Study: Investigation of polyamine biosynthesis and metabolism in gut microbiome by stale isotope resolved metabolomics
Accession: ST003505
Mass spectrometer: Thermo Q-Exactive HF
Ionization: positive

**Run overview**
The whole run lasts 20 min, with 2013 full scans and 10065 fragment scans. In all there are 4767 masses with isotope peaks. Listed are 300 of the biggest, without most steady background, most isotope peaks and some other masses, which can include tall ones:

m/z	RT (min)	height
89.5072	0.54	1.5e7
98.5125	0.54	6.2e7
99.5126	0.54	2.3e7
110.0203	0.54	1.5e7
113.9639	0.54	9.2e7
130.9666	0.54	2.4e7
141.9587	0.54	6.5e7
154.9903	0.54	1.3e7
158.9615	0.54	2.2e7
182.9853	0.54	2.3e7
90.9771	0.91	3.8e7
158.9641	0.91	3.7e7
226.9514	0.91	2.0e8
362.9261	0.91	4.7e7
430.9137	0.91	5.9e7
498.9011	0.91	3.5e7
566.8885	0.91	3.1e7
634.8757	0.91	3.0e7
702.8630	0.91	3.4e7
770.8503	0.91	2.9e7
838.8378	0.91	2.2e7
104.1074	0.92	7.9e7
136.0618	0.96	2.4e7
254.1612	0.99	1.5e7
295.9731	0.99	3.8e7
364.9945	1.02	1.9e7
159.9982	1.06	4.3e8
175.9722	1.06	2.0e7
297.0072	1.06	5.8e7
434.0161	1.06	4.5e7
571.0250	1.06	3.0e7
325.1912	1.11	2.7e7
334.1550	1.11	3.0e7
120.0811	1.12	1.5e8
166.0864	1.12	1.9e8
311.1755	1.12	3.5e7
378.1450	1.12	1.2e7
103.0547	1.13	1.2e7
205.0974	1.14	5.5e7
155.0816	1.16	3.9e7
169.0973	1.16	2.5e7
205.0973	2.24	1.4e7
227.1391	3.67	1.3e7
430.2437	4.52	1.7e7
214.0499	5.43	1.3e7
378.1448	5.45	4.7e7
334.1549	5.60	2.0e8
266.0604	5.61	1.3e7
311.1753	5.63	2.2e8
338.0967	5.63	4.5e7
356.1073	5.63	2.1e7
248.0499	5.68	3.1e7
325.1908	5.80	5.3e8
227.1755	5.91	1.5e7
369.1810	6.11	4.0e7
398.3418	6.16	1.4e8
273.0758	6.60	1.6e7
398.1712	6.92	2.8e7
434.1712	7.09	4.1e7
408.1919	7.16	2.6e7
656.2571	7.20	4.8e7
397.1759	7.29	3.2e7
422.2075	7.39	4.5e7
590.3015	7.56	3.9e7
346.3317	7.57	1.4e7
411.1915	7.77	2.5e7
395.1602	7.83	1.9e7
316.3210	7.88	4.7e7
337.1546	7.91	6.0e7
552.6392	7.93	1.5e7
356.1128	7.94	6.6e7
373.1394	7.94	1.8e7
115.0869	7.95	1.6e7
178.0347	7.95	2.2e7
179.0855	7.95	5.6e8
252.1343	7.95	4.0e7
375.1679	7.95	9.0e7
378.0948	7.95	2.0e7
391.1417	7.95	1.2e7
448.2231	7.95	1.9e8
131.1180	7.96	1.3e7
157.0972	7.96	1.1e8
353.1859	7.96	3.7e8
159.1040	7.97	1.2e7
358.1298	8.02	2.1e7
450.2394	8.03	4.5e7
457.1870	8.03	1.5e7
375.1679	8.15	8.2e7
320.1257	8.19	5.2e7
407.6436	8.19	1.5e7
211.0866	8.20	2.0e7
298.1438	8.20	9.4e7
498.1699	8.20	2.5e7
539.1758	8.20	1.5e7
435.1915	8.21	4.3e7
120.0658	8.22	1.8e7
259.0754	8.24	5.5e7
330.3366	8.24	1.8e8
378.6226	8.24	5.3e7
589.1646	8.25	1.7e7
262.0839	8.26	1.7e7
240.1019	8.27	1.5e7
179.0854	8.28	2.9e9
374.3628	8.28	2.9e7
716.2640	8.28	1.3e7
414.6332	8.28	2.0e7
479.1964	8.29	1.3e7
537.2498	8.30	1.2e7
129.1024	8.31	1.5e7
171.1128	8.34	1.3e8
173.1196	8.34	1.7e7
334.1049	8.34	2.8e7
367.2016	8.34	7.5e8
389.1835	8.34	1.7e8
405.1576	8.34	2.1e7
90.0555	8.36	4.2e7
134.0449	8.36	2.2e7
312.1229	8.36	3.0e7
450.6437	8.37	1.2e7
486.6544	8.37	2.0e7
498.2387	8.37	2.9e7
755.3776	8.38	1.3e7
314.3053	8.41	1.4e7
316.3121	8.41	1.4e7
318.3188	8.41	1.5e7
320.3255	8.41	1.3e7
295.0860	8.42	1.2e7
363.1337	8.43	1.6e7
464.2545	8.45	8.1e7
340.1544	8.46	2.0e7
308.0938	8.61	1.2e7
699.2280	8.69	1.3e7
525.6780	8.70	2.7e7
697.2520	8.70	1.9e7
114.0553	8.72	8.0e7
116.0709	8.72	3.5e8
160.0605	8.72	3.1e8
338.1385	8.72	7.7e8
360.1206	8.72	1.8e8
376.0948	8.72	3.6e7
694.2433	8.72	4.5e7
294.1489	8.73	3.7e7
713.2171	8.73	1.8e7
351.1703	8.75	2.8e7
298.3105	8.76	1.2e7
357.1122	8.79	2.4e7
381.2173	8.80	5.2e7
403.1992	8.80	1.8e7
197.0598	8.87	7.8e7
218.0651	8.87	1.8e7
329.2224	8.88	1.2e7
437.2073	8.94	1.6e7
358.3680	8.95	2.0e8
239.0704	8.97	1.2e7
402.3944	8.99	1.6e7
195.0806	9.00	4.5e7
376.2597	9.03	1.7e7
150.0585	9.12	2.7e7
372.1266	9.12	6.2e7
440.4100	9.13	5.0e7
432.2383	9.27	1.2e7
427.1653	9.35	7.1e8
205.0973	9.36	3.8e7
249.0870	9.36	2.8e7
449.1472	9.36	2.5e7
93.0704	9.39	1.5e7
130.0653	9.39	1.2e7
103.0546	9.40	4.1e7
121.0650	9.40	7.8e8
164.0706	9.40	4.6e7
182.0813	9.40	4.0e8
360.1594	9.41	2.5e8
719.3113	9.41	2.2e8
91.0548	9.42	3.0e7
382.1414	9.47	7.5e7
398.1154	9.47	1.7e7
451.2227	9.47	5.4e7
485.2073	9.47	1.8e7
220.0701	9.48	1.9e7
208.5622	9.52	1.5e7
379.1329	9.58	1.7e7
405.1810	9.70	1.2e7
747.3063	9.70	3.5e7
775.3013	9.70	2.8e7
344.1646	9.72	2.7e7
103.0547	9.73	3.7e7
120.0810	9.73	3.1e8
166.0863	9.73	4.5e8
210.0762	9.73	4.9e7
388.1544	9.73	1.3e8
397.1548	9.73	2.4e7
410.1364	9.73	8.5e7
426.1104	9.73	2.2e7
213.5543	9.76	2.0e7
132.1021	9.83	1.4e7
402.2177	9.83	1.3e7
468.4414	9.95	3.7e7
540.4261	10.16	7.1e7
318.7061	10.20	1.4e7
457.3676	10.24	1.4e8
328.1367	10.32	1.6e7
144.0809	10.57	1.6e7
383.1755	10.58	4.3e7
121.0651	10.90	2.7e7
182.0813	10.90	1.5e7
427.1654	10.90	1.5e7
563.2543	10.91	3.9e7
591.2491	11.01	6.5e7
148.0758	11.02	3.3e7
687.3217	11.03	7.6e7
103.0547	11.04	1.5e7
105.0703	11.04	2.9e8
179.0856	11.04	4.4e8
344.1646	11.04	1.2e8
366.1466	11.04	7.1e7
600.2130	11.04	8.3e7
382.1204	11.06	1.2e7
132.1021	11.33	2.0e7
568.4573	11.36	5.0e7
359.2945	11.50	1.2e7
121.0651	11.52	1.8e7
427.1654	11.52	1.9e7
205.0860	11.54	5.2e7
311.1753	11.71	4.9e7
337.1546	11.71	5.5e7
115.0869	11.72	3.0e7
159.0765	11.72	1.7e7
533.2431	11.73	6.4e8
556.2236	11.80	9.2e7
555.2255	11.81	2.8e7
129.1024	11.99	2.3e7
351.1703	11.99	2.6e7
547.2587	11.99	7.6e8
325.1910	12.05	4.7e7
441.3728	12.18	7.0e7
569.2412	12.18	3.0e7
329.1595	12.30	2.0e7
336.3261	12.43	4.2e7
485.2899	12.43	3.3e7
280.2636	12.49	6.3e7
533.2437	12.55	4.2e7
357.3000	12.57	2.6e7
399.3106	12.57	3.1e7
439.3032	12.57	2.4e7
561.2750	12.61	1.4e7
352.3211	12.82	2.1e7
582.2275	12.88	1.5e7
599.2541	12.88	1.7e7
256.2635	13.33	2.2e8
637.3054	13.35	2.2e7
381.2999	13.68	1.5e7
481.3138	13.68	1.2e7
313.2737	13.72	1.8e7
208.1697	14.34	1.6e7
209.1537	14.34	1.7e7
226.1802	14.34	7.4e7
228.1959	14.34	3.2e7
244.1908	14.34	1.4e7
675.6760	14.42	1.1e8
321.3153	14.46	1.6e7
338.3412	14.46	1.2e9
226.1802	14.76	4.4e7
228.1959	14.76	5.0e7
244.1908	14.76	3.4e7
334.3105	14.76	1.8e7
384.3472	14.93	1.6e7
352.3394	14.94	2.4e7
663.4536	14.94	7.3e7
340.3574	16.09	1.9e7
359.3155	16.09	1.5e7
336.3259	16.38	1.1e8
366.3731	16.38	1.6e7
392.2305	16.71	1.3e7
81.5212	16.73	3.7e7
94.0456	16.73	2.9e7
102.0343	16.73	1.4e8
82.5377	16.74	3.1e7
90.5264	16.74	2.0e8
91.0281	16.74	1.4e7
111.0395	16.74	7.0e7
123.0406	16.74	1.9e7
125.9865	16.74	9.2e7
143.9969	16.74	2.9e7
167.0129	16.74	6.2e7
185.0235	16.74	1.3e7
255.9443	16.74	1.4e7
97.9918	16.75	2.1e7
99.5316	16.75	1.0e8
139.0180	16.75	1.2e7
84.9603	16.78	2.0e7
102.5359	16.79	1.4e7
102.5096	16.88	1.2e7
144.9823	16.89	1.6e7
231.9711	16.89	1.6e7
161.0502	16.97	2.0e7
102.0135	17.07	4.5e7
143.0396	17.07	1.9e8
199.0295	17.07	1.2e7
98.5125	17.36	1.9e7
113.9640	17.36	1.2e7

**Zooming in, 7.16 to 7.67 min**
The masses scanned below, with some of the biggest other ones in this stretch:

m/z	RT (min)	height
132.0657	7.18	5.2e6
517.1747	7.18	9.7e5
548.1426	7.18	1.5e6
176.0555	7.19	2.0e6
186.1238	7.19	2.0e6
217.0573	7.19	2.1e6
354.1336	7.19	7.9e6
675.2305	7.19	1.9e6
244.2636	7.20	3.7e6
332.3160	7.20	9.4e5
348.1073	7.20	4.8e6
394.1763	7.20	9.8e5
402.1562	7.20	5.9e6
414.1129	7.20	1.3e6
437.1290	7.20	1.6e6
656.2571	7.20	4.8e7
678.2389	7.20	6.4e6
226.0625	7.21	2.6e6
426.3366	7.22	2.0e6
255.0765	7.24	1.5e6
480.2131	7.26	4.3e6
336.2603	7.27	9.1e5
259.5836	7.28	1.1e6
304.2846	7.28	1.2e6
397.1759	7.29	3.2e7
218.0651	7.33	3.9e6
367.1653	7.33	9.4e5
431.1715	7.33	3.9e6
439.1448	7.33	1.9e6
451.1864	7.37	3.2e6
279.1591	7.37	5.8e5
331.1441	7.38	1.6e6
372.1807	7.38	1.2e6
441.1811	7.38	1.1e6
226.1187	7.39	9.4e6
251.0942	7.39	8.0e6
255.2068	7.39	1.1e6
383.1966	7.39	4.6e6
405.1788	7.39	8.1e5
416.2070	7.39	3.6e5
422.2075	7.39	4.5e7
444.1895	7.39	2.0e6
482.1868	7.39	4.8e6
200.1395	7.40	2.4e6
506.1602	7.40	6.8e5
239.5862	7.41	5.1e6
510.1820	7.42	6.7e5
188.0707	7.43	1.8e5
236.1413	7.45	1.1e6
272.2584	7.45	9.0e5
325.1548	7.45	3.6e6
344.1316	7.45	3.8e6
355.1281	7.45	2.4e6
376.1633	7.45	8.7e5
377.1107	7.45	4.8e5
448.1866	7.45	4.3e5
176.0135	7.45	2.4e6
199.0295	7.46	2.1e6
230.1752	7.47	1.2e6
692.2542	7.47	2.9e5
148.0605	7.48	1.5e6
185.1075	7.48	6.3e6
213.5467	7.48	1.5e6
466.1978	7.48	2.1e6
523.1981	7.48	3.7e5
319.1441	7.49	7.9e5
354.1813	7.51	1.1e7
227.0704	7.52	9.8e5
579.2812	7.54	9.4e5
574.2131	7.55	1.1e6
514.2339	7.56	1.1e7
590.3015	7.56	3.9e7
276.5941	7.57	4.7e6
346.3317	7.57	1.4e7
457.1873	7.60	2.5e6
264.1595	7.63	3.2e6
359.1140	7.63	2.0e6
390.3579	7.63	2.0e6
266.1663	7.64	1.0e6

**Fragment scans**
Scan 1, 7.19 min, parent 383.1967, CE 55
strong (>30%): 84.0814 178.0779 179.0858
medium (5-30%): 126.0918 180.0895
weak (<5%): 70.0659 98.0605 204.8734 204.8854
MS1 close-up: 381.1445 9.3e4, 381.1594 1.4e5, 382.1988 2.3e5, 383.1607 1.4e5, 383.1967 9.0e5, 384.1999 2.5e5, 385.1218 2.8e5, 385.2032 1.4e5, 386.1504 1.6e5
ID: Ion C22H27N2O4+, likely [M+H]+ of C22H26N2O4; structure open. Class: Fluorenes.
Assigned peaks: 84.0814: C5H10N+; 126.0918: C7H12NO+; 178.0779: C14H10+•; 179.0858: C14H11+

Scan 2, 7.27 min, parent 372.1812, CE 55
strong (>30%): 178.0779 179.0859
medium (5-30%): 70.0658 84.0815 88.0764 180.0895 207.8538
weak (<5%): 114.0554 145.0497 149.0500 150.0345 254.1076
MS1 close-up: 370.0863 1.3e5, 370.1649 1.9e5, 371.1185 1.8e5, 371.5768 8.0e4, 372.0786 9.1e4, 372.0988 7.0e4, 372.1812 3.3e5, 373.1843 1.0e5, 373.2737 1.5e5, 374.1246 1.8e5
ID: Ion formula C21H26NO5+; adduct and structure open. Class: Fluorenes.
Assigned peaks: 70.0658: C4H8N+; 84.0815: C5H10N+; 88.0764: C4H10NO+; 114.0554: C5H8NO2+; 178.0779: C14H10+•; 179.0859: C14H11+

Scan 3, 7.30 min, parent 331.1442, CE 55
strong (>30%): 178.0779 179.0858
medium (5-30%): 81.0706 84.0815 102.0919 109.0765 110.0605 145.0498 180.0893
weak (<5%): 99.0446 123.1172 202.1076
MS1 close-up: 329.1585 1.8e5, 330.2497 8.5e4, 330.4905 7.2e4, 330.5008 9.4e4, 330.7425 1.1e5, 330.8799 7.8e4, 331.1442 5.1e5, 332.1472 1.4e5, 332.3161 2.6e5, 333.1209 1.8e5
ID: Ion C21H19N2O2+, likely [M+H]+ of C21H18N2O2; structure open. Class: Fluorenes.
Assigned peaks: 81.0706: C6H9+; 84.0815: C5H10N+; 109.0765: C6H9N2+; 110.0605: C6H8NO+; 178.0779: C14H10+•; 179.0858: C14H11+
Ranked candidates for C21H18N2O2 [M+H]+: 9H-fluoren-9-ylmethyl N-(pyridin-2-ylmethyl)carbamate, O=C(NCc1ccccn1)OCC1c2ccccc2-c2ccccc21 0.48; other 0.52

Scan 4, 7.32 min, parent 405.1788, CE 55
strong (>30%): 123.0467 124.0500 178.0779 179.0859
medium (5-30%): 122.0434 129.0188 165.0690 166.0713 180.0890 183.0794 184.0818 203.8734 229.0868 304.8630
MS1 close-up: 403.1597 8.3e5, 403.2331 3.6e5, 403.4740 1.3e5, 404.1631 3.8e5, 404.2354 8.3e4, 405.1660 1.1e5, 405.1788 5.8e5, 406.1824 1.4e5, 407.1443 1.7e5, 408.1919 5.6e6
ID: Comes out with scan 1, and together they fit one molecule, C22H26N2O4, as [M+H]+ there and [M+Na]+ here. The ion is then C22H26N2NaO4+.
Assigned peaks: 129.0188: C5H5O4+; 178.0779: C14H10+•; 179.0859: C14H11+; 183.0794: C11H12NaO+; 229.0868: C14H13O3+

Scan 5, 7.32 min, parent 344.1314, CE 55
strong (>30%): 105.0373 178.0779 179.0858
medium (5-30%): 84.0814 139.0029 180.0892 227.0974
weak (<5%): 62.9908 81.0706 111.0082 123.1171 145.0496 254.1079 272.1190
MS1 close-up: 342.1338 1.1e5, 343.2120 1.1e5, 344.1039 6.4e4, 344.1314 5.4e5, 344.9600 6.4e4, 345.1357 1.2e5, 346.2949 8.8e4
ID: Ion formula C19H22NO3S+; adduct and structure open. Class: Fluorenes.
Assigned peaks: 84.0814: C5H10N+; 105.0373: C4H9OS+; 178.0779: C14H10+•; 179.0858: C14H11+

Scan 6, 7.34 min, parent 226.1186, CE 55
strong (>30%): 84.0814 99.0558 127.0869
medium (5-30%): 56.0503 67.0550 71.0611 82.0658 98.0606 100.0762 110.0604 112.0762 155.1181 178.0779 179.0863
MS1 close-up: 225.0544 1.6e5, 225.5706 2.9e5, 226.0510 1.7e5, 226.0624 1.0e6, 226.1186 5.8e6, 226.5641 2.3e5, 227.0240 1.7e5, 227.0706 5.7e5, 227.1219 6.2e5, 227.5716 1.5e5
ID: Ion formula probably C10H16N3O3+.
Assigned peaks: 56.0503: C3H6N+; 67.0550: C5H7+; 71.0611: C3H7N2+; 82.0658: C5H8N+; 84.0814: C5H10N+; 98.0606: C5H8NO+; 99.0558: C4H7N2O+; 100.0762: C5H10NO+; 110.0604: C6H8NO+; 112.0762: C6H10NO+; 127.0869: C6H11N2O+ (C4H5NO2 lost); 155.1181: C8H15N2O+ (C2HNO2 lost)

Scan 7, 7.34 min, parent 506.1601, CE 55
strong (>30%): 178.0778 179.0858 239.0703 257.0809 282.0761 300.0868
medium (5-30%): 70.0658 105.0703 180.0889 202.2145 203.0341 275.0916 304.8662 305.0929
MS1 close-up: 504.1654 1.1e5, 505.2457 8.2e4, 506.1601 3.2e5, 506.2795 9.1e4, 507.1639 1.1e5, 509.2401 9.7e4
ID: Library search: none. No confident formula. Low-mass fragments fit 105.0703 C8H9+, 70.0658 C4H8N+.

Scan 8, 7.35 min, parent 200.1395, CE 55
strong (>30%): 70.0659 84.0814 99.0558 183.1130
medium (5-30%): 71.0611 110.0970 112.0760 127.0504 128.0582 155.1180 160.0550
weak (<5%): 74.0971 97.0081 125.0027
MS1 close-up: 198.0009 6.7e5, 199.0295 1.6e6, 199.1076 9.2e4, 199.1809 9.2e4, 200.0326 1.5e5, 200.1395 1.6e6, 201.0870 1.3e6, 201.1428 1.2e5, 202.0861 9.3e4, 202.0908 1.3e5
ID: Ion formula C9H18N3O2+; adduct and structure open. Class: Carboxylic acids and derivatives.
Assigned peaks: 70.0659: C4H8N+; 71.0611: C3H7N2+; 74.0971: C4H12N+; 84.0814: C5H10N+; 99.0558: C4H7N2O+; 110.0970: C7H12N+ (C2H6N2O2 lost); 112.0760: C6H10NO+ (C3H8N2O lost); 127.0504: C5H7N2O2+ (C4H11N lost); 155.1180: C8H15N2O+ (CH3NO lost); 183.1130: C9H15N2O2+ (NH3 lost)
Ranked candidates for C9H17N3O2 [M+H]+: 3-(4-aminobutyl)-6-methylpiperazine-2,5-dione, CC1NC(=O)C(CCCCN)NC1=O 0.27; other 0.73

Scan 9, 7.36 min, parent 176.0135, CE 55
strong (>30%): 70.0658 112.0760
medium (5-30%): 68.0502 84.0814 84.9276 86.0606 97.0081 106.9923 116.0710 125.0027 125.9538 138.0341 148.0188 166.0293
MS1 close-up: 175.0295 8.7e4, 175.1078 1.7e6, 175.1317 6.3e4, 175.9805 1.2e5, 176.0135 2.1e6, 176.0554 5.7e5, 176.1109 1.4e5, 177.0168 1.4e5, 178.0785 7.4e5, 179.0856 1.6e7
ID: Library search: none. No confident formula. Low-mass fragments fit 68.0502 C4H6N+.

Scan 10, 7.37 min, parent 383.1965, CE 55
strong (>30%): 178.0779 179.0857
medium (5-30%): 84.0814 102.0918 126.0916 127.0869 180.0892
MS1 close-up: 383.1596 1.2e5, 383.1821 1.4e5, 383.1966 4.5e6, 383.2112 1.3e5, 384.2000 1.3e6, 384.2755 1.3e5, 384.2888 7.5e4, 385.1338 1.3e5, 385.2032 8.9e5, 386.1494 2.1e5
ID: Ion C22H27N2O4+, likely [M+H]+ of C22H26N2O4; structure open. Class: Fluorenes.
Assigned peaks: 84.0814: C5H10N+; 102.0918: C5H12NO+; 126.0916: C7H12NO+; 127.0869: C6H11N2O+; 178.0779: C14H10+•; 179.0857: C14H11+

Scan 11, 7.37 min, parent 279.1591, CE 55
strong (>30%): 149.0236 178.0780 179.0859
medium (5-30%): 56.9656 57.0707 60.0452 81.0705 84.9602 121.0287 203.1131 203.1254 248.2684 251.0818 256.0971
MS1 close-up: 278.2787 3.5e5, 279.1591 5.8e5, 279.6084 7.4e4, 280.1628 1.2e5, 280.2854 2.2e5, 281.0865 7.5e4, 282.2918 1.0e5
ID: Ion formula C16H23O4+; adduct and structure open. Class: Benzene and substituted derivatives.
Assigned peaks: 57.0707: C4H9+; 81.0705: C6H9+; 121.0287: C7H5O2+; 149.0236: C8H5O3+; 178.0780: C14H10+•; 179.0859: C14H11+
Ranked candidates for C16H22O4 [M+H]+: Dibutyl phthalate, CCCCOC(=O)c1ccccc1C(=O)OCCCC 0.26; Diisobutyl phthalate, CC(C)COC(=O)c1ccccc1C(=O)OCC(C)C 0.07; Octyl hydrogen phthalate, CCCCCCCCOC(=O)c1ccccc1C(=O)O 0.06; 2-Methyl butyl propyl phthalate, CCCOC(=O)c1ccccc1C(=O)OCC(C)CC 0.05; other 0.56

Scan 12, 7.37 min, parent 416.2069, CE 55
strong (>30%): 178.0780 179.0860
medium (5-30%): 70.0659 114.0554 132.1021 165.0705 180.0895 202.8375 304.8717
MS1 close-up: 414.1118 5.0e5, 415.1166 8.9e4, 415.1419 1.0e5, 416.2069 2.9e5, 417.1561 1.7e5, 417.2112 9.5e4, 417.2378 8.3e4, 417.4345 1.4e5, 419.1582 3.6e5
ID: Ion formula probably C23H30NO6+.
Assigned peaks: 70.0659: C4H8N+; 114.0554: C5H8NO2+; 132.1021: C6H14NO2+; 165.0705: C13H9+; 178.0780: C14H10+•; 179.0860: C14H11+
Ranked candidates for C23H29NO6 [M+H]+: O=C(OCC1c2ccccc2-c2ccccc21)N(CCOCCO)CCOCCO 0.21; O=C(NCCOCCOCCOCCO)OCC1c2ccccc2-c2ccccc21 0.15; other 0.64

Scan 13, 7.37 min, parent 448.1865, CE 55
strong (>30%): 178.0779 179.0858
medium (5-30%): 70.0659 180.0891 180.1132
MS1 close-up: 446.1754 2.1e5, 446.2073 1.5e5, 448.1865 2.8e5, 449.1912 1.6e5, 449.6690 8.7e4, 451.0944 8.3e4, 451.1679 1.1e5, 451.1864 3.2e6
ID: Ion formula probably C25H26N3O5+.
Assigned peaks: 70.0659: C4H8N+; 178.0779: C14H10+•; 179.0858: C14H11+; 180.1132: C9H14N3O+

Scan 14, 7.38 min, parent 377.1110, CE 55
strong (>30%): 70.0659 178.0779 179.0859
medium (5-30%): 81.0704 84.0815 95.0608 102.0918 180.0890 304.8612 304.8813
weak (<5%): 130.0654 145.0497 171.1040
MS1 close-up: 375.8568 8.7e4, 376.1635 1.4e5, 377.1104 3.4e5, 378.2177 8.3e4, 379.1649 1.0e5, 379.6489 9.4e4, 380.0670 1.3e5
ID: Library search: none. Candidate ion formulas, none certain: C19H18N2NaO5+, score 0.41. Low-mass fragments fit 102.0918 C5H12NO+, 95.0608 C5H7N2+, 84.0815 C5H10N+, 81.0704 C6H9+, 70.0659 C4H8N+. Commonly read as 70.0659 (proline immonium), though other structures fit.

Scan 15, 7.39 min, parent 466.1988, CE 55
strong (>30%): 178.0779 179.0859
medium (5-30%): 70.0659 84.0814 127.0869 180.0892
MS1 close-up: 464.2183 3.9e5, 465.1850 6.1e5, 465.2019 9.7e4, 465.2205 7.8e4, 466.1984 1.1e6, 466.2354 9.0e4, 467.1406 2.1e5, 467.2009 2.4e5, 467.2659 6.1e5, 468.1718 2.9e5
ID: Ion formula probably C25H28N3O6+.
Assigned peaks: 70.0659: C4H8N+; 84.0814: C5H10N+; 127.0869: C6H11N2O+; 178.0779: C14H10+•; 179.0859: C14H11+

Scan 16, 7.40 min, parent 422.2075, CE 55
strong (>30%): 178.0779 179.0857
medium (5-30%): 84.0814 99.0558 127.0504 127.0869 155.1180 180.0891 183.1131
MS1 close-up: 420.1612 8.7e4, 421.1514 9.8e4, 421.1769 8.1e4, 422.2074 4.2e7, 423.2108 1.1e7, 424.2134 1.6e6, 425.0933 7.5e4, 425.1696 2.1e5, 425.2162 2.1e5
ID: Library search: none. Candidate ion formulas, none certain: C16H32N5O6S+, score 0.09. Low-mass fragments fit 127.0869 C6H11N2O+, 127.0504 C5H7N2O2+, 99.0558 C4H7N2O+, 84.0814 C5H10N+.

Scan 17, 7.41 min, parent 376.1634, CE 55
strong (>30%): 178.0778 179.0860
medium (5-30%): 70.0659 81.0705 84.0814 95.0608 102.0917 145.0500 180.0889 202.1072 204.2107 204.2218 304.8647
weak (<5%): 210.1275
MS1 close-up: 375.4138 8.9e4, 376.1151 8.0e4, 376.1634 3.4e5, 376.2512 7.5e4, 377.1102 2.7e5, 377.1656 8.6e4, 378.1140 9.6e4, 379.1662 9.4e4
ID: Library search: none. No confident formula. Low-mass fragments fit 145.0500 C6H9O4+, 102.0917 C5H12NO+, 95.0608 C5H7N2+, 84.0814 C5H10N+, 81.0705 C6H9+.

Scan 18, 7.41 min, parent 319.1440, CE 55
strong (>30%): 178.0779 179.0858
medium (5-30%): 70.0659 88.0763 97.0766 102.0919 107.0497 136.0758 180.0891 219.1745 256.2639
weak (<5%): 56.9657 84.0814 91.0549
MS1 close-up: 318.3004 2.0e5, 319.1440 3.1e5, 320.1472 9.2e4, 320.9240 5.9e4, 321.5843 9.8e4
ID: Ion formula probably C20H19N2O2+. Class: Fluorenes.
Assigned peaks: 70.0659: C4H8N+; 84.0814: C5H10N+; 88.0763: C4H10NO+; 97.0766: C5H9N2+; 107.0497: C7H7O+; 136.0758: C8H10NO+; 178.0779: C14H10+•; 179.0858: C14H11+

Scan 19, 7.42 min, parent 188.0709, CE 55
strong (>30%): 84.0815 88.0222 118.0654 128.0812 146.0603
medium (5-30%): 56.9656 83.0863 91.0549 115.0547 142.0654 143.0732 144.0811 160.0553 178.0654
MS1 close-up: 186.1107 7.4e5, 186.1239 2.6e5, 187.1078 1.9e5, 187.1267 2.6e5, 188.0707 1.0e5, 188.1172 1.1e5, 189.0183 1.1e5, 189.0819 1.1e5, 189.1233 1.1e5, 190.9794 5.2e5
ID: Ion formula C11H10NO2+; adduct and structure open. The spectrum may be mixed.

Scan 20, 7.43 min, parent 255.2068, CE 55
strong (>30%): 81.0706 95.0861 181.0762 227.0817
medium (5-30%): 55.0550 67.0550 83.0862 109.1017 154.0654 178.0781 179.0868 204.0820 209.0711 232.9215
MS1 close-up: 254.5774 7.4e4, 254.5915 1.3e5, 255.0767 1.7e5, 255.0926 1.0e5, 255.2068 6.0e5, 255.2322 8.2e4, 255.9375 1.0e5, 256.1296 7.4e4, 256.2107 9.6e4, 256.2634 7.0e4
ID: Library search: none. No confident formula. Low-mass fragments fit 109.1017 C8H13+, 95.0861 C7H11+, 83.0862 C6H11+, 81.0706 C6H9+, 67.0550 C5H7+. The spectrum may be mixed.

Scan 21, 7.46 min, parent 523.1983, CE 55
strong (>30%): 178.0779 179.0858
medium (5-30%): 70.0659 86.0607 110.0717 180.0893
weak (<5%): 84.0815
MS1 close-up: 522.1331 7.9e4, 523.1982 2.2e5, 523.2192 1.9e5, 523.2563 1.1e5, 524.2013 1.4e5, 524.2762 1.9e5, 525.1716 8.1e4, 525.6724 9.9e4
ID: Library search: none. No confident formula. Low-mass fragments fit 110.0717 C5H8N3+, 86.0607 C4H8NO+, 70.0659 C4H8N+. The spectrum may be mixed.

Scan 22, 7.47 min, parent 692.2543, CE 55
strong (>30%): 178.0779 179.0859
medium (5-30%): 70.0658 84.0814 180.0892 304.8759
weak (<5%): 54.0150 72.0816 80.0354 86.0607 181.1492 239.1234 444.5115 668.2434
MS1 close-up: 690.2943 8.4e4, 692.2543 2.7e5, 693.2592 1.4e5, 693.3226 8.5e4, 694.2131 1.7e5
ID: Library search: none. No confident formula. Low-mass fragments fit 84.0814 C5H10N+, 70.0658 C4H8N+. Commonly read as 70.0658 (proline immonium), though other structures fit.

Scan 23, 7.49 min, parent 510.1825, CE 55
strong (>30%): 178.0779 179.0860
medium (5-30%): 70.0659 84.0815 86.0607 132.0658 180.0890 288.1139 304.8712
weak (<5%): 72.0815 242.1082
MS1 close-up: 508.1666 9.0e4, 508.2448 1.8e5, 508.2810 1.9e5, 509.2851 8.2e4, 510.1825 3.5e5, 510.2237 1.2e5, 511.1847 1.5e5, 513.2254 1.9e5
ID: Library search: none. No confident formula. Low-mass fragments fit 132.0658 C5H10NO3+, 86.0607 C4H8NO+, 84.0815 C5H10N+, 70.0659 C4H8N+.

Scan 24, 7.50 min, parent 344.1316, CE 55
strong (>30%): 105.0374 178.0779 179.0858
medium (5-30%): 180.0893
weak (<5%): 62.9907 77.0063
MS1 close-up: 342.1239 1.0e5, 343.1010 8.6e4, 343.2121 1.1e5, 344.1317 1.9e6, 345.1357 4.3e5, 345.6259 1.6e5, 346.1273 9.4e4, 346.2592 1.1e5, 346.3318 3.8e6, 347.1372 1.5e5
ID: Ion formula C19H22NO3S+; adduct and structure open. Class: Fluorenes.
Assigned peaks: 77.0063: C2H5OS+; 105.0374: C4H9OS+; 178.0779: C14H10+•; 179.0858: C14H11+

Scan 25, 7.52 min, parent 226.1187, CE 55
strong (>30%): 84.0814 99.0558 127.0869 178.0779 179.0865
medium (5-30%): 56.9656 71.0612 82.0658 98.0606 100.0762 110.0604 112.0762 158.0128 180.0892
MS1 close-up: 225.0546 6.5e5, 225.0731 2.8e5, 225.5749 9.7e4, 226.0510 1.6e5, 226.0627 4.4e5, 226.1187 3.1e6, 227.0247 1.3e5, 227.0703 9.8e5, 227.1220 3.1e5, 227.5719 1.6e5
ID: Ion formula probably C10H16N3O3+.
Assigned peaks: 71.0612: C3H7N2+; 82.0658: C5H8N+; 84.0814: C5H10N+; 98.0606: C5H8NO+; 99.0558: C4H7N2O+; 100.0762: C5H10NO+; 110.0604: C6H8NO+; 112.0762: C6H10NO+; 127.0869: C6H11N2O+ (C4H5NO2 lost)

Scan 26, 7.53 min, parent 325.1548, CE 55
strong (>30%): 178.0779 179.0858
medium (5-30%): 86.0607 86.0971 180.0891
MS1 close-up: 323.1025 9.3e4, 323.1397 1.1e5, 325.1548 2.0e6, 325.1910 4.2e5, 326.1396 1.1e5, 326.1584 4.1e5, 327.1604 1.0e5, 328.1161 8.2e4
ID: Ion C19H21N2O3+, likely [M+H]+ of C19H20N2O3; structure open. Class: Fluorenes.
Assigned peaks: 86.0607: C4H8NO+; 86.0971: C5H12N+; 178.0779: C14H10+•; 179.0858: C14H11+

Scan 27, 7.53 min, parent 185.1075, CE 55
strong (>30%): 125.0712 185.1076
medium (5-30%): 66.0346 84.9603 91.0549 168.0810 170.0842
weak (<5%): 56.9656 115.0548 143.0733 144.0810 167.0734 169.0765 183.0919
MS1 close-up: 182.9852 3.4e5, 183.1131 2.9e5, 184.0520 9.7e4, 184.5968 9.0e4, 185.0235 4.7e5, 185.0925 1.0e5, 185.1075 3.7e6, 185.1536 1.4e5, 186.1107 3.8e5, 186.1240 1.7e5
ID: Ion C12H13N2+, likely [M+H]+ of C12H12N2; structure open.

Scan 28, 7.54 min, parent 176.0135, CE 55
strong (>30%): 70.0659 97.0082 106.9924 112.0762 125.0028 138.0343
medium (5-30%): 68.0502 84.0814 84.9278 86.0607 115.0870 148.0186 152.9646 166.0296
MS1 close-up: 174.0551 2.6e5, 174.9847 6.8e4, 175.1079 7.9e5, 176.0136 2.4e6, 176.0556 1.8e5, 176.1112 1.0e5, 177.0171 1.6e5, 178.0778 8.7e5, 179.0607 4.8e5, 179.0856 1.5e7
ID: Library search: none. No confident formula. Mass differences fit CO to 148.0186. Low-mass fragments fit 68.0502 C4H6N+.

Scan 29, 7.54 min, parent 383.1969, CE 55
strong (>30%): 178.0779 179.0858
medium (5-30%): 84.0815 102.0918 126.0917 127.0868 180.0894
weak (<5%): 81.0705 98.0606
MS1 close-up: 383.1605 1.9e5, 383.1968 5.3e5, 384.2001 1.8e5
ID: Ion C22H27N2O4+, likely [M+H]+ of C22H26N2O4; structure open. Class: Fluorenes.
Assigned peaks: 84.0815: C5H10N+; 102.0918: C5H12NO+; 126.0917: C7H12NO+; 127.0868: C6H11N2O+; 178.0779: C14H10+•; 179.0858: C14H11+

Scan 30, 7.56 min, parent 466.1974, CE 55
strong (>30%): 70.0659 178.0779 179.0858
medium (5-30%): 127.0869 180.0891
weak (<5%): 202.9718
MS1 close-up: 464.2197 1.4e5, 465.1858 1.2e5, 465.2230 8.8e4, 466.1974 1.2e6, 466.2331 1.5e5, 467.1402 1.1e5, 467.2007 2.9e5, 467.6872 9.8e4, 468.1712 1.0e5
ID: Ion formula probably C25H28N3O6+.
Assigned peaks: 70.0659: C4H8N+; 127.0869: C6H11N2O+; 178.0779: C14H10+•; 179.0858: C14H11+

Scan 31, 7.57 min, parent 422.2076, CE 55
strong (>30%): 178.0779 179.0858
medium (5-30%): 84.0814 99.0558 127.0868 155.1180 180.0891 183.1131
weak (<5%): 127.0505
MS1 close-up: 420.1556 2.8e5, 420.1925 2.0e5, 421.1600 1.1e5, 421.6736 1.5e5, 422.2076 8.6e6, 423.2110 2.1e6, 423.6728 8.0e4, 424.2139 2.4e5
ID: Ion C24H28N3O4+; neutral C24H27N3O4, RDBE 13; structure open.
Assigned peaks: 84.0814: C5H10N+; 99.0558: C4H7N2O+; 127.0868: C6H11N2O+; 155.1180: C8H15N2O+; 178.0779: C14H10+•; 179.0858: C14H11+; 183.1131: C9H15N2O2+

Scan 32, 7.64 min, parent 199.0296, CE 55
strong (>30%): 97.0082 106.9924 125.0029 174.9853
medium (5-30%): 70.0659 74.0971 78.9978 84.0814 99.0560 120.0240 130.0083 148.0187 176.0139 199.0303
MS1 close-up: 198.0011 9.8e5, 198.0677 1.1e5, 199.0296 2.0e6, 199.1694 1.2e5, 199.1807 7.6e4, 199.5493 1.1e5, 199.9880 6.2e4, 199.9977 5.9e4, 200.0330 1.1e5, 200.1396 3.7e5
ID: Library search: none. No confident formula. Low-mass fragments fit 99.0560 C4H7N2O+.

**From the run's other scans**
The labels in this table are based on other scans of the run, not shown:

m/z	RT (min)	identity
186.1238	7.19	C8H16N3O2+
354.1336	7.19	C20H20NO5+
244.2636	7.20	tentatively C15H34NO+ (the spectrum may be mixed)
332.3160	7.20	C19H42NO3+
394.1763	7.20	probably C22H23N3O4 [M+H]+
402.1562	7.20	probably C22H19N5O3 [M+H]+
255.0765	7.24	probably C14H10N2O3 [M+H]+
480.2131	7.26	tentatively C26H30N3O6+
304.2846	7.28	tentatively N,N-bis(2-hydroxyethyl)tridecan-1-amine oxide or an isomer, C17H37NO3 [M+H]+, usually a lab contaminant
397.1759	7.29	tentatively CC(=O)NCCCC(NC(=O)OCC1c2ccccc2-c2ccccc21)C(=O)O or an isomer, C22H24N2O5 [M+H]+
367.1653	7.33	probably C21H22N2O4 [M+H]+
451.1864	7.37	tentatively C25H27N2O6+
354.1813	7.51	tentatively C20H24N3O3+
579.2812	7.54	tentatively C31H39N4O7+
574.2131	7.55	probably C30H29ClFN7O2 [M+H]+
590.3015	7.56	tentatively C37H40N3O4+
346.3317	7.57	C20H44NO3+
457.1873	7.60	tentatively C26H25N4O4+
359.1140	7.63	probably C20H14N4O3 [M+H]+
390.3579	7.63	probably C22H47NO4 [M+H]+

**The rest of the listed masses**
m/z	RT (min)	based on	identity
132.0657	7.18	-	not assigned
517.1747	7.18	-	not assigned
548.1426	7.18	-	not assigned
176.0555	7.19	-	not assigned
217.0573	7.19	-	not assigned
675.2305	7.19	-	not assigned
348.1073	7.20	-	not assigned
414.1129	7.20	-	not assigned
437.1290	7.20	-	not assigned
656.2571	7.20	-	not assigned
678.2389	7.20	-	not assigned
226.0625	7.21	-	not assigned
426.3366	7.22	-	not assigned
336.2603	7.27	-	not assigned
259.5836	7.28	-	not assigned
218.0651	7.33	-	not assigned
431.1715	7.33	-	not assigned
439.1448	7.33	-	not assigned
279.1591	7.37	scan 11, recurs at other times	C16H23O4+ (perhaps background, or a peak's tail)
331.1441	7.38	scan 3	probably C21H18N2O2 [M+H]+
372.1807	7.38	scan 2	C21H26NO5+
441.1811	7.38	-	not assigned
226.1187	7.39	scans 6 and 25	tentatively C10H16N3O3+
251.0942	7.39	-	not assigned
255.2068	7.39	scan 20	not assigned
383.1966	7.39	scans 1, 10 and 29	probably C22H26N2O4 [M+H]+
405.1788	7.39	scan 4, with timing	probably [M+Na]+ of the molecule that gives 383.1966 (C22H26N2O4)
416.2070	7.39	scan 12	tentatively C23H30NO6+
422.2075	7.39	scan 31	C24H28N3O4+
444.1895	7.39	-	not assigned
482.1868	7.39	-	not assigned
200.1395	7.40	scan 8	C9H18N3O2+
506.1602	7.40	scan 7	not assigned
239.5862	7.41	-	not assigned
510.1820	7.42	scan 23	not assigned
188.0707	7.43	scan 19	probably C11H10NO2+ (the spectrum may be mixed)
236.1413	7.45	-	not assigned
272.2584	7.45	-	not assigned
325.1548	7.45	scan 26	probably C19H20N2O3 [M+H]+
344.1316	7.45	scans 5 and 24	C19H22NO3S+
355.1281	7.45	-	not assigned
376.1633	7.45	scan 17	not assigned
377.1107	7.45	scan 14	not assigned
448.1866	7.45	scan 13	tentatively C25H26N3O5+
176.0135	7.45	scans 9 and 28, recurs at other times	not assigned (perhaps background, or a peak's tail)
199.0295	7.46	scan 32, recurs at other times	not assigned (perhaps background, or a peak's tail)
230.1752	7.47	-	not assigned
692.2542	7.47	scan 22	not assigned
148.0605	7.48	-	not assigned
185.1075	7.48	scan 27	probably C12H12N2 [M+H]+
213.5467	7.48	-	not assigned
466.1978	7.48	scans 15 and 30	tentatively C25H28N3O6+
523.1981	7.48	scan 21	not assigned
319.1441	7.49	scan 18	tentatively C20H19N2O2+
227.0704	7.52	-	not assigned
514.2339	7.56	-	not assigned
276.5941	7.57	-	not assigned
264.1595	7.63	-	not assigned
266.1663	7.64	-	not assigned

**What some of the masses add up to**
- At 7.39 min, 2 masses probably come from one molecule, C22H26N2O4: 383.1966 [M+H]+ and 405.1788 [M+Na]+.